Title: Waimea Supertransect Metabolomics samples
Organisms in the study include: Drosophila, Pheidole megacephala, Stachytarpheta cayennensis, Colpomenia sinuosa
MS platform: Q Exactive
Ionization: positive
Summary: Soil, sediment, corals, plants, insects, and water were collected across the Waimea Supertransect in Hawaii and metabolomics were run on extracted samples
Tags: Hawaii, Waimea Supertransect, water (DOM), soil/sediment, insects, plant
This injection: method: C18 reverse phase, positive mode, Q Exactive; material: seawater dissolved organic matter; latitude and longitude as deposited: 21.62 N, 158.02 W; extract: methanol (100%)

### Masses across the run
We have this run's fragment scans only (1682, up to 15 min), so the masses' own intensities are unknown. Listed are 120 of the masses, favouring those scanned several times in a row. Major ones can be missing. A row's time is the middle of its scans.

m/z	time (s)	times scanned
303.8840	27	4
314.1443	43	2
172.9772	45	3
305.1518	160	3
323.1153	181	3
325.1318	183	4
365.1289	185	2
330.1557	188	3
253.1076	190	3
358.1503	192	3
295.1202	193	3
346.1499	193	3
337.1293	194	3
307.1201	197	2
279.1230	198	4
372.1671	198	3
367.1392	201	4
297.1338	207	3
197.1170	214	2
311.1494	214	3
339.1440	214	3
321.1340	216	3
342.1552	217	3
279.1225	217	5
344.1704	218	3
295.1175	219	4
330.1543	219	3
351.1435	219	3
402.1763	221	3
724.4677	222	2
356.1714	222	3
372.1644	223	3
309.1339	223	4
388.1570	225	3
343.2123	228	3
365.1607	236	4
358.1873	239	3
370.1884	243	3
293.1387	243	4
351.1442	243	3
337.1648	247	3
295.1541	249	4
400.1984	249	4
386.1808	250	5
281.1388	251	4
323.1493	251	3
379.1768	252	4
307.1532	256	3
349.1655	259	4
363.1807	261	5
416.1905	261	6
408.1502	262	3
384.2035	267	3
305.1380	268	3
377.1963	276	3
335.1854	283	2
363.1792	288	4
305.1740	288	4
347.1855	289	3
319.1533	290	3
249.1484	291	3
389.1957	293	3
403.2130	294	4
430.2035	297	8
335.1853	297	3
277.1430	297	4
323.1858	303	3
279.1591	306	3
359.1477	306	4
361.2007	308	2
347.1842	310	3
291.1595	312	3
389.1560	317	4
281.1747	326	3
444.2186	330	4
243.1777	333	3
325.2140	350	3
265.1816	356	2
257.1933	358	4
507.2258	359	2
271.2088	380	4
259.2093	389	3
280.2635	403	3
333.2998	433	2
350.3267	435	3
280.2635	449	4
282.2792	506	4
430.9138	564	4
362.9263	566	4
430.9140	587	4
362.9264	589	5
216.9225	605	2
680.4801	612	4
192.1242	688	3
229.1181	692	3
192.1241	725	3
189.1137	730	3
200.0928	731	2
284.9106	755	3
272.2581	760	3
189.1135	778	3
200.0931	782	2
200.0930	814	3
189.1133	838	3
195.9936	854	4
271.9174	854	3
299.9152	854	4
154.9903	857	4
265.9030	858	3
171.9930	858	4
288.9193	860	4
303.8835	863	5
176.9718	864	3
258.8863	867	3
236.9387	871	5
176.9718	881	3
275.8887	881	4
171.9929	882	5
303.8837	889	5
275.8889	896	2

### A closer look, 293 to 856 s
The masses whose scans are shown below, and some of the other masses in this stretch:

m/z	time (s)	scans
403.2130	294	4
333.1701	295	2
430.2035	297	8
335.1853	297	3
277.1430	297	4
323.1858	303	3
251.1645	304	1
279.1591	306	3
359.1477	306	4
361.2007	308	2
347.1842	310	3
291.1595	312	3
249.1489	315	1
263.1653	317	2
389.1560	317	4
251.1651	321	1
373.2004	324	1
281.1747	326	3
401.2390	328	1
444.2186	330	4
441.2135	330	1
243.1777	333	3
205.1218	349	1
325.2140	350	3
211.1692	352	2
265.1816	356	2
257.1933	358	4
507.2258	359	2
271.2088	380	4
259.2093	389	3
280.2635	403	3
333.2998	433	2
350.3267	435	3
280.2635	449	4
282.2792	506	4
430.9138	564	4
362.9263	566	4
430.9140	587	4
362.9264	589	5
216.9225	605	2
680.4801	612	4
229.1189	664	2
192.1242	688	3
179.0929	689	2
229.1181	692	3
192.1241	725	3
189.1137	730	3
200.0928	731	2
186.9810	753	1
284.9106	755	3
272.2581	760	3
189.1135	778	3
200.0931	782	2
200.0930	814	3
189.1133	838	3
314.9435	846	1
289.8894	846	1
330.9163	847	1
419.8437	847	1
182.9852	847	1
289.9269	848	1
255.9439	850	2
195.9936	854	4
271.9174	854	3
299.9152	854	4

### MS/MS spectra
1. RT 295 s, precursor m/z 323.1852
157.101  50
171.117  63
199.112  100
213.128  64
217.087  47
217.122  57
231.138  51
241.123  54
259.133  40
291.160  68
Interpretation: Losses from the precursor: CH4O to 291.160. Peaks explained: 291.160 C17H23O4+, 213.128 C15H17O+, 171.117 C13H15+. Ion formula probably C18H27O5+.

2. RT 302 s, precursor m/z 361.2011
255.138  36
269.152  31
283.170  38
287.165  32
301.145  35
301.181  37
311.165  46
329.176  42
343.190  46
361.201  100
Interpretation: Fragments: 343.190 C21H27O4+, 329.176 C20H25O4+, 311.165 C20H23O3+. Composition C21H29O5+; not identified further.

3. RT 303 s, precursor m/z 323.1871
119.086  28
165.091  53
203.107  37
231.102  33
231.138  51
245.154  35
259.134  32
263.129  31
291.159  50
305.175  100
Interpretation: Assigned product ions: 305.175 C18H25O4+, 291.159 C17H23O4+, 231.138 C15H19O2+, 165.091 C10H13O2+. Composition C18H27O5+; not identified further.

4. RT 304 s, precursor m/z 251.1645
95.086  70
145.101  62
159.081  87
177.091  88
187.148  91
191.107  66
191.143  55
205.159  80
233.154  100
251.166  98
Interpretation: Fragments: 233.154 C15H21O2+, 187.148 C14H19+. Likely formula C15H22O3 ([M+H]+, ion C15H23O3+).

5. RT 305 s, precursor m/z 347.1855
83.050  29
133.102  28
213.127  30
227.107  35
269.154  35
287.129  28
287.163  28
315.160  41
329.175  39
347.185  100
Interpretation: Composition C20H27O5+; not identified further.

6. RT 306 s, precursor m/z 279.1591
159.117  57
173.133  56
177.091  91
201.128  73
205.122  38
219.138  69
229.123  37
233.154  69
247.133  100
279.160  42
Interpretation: Assigned ions: 247.133 C15H19O3+, 233.154 C15H21O2+, 201.128 C14H17O+, 177.091 C11H13O2+. Level 3: related to the [M+H-H2O]+ ion of artemisinin, CC1CCC2C(C)C(=O)OC3OC4(C)CCC1C32OO4, with +CH2 (+14.0157 Da). Ion formula C16H23O4+. The link is tentative.

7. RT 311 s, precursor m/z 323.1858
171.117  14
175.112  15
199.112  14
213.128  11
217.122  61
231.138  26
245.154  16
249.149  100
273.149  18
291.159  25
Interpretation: Assigned product ions: 291.159 C17H23O4+, 273.149 C17H21O3+, 249.149 C15H21O3+, 245.154 C16H21O2+, 231.138 C15H19O2+, 217.122 C14H17O2+. Composition C18H27O5+; not identified further.

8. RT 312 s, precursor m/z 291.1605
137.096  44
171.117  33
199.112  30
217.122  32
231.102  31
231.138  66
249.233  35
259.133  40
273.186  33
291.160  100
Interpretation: Fragments: 259.133 C16H19O3+, 231.138 C15H19O2+, 171.117 C13H15+, 137.096 C9H13O+. Composition C17H23O4+; not identified further.

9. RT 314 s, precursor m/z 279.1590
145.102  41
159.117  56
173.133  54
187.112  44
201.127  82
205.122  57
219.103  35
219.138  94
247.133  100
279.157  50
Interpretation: Assigned ions: 247.133 C15H19O3+, 219.138 C14H19O2+, 205.122 C13H17O2+, 201.127 C14H17O+, 173.133 C13H17+, 159.117 C12H15+. Composition C16H23O4+; not identified further.

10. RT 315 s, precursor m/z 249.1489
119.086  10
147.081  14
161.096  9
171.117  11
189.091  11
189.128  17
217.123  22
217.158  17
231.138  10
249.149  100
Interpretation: Fragments: 217.123 C14H17O2+, 189.128 C13H17O+, 147.081 C10H11O+. Composition C15H21O3+; not identified further.

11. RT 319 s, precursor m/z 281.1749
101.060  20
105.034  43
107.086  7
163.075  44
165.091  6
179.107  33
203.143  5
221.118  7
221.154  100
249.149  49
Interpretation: Peaks explained: 249.149 C15H21O3+, 221.154 C14H21O2+, 163.075 C10H11O2+. Composition C16H25O4+; not identified further.

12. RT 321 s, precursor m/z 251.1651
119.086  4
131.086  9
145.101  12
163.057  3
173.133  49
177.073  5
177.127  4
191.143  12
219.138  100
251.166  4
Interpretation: Fragment formulas: 219.138 C14H19O2+, 191.143 C13H19O+, 173.133 C13H17+, 145.101 C11H13+, 131.086 C10H11+. Composition C15H23O3+; not identified further.

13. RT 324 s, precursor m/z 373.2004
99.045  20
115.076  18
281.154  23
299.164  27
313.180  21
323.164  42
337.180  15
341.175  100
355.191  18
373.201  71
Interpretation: Assigned product ions: 341.175 C21H25O4+, 323.164 C21H23O3+. Composition C22H29O5+; not identified further.

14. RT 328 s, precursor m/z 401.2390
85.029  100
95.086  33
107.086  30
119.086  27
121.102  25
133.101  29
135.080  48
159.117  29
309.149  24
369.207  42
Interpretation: Low-mass fragments fit 159.117 C12H15+, 133.101 C10H13+, 107.086 C8H11+, 95.086 C7H11+, 85.029 C4H5O2+.

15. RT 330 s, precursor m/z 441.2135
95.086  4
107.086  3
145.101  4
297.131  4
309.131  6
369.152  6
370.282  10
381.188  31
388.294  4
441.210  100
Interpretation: Peaks explained: 381.188 C18H30NaO7+, 369.152 C16H26NaO8+, 309.131 C14H22NaO6+, 297.131 C13H22NaO6+, 145.101 C11H13+, 95.086 C7H11+. Likely formula C20H34O9 ([M+Na]+, ion C20H34NaO9+).

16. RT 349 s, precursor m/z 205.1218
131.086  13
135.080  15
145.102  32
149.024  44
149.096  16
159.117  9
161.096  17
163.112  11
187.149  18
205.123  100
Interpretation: Losses from the precursor: C2H2O to 163.112, CH2O2 to 159.117, C2H4O2 to 145.102. Composition C13H17O2+; not identified further.

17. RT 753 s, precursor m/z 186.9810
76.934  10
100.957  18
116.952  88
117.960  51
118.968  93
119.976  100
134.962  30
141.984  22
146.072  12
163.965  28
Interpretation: Reads as inorganic or metal-containing ion.

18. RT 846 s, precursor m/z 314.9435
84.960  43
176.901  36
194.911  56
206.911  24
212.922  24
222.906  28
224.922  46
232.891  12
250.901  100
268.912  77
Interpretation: Reads as inorganic or metal-containing ion.

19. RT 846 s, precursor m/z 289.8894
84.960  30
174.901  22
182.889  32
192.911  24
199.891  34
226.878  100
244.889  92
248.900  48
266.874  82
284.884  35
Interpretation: Reads as inorganic or metal-containing ion.

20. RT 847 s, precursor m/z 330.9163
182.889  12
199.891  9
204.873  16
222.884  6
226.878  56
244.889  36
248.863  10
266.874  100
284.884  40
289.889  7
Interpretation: Reads as inorganic or metal-containing ion.

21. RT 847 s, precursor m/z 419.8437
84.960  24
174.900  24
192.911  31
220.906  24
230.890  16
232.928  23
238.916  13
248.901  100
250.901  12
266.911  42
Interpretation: Reads as inorganic or metal-containing ion.

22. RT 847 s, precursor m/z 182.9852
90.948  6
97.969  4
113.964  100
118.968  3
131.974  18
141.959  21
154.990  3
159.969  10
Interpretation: Reads as inorganic or metal-containing ion.

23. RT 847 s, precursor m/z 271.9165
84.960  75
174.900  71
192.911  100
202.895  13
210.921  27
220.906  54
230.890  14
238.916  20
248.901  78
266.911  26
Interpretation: Reads as inorganic or metal-containing ion.

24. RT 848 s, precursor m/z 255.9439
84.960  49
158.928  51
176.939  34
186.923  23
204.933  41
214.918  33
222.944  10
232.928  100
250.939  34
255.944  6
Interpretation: Reads as inorganic or metal-containing ion.

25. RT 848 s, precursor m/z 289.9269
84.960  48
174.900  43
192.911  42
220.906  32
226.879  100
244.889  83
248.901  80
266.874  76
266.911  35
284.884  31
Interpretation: Reads as inorganic or metal-containing ion.

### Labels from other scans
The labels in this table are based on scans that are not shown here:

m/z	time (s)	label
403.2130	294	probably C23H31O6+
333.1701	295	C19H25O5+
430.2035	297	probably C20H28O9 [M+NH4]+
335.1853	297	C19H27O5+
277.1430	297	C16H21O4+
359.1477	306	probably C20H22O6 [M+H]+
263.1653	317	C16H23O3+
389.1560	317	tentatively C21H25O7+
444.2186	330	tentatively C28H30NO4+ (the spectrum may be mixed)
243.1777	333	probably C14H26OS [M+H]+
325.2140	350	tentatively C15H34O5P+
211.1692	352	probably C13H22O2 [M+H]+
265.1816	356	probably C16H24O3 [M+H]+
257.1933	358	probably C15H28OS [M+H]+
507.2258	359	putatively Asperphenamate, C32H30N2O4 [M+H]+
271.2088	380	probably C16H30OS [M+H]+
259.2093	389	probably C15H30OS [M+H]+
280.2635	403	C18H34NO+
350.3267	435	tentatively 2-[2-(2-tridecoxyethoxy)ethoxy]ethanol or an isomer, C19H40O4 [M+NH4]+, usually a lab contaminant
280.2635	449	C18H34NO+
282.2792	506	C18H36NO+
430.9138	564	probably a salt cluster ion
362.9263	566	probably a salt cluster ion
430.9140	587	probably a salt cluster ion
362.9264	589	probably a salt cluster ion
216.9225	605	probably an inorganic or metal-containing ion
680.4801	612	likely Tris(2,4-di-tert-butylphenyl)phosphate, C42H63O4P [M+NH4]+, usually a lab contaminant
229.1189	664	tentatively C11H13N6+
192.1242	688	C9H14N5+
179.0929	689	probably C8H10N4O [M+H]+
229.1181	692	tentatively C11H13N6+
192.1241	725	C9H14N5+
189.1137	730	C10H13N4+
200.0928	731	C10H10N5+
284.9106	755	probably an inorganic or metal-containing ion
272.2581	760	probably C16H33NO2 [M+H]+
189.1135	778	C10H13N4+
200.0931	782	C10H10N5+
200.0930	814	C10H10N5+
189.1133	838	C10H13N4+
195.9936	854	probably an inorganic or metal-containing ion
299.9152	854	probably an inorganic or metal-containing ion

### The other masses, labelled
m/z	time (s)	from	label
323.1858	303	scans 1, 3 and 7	tentatively C18H27O5+
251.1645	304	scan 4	probably C15H22O3 [M+H]+
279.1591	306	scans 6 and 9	C16H23O4+
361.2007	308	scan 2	C21H29O5+
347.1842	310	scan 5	C20H27O5+
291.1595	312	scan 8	C17H23O4+
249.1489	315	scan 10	C15H21O3+
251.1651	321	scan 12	C15H23O3+
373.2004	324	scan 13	C22H29O5+
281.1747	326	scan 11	C16H25O4+
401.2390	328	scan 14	no label
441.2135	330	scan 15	probably C20H34O9 [M+Na]+
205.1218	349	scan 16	C13H17O2+
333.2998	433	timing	probably [M+H]+ of the molecule that gives 350.3267 (tentatively 2-[2-(2-tridecoxyethoxy)ethoxy]ethanol or an isomer), usually a lab contaminant
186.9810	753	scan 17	probably an inorganic or metal-containing ion
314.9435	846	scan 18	probably an inorganic or metal-containing ion
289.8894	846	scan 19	probably an inorganic or metal-containing ion
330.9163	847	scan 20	probably an inorganic or metal-containing ion
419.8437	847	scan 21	probably an inorganic or metal-containing ion
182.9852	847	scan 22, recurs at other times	probably an inorganic or metal-containing ion (perhaps background, or a peak's tail)
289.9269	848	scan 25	probably an inorganic or metal-containing ion
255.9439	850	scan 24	probably an inorganic or metal-containing ion
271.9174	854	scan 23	probably an inorganic or metal-containing ion

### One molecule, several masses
- At 435 s, 2 masses probably come from one molecule, tentatively 2-[2-(2-tridecoxyethoxy)ethoxy]ethanol or an isomer (C19H40O4), usually a lab contaminant: 350.3267 [M+NH4]+ and 333.2998 [M+H]+.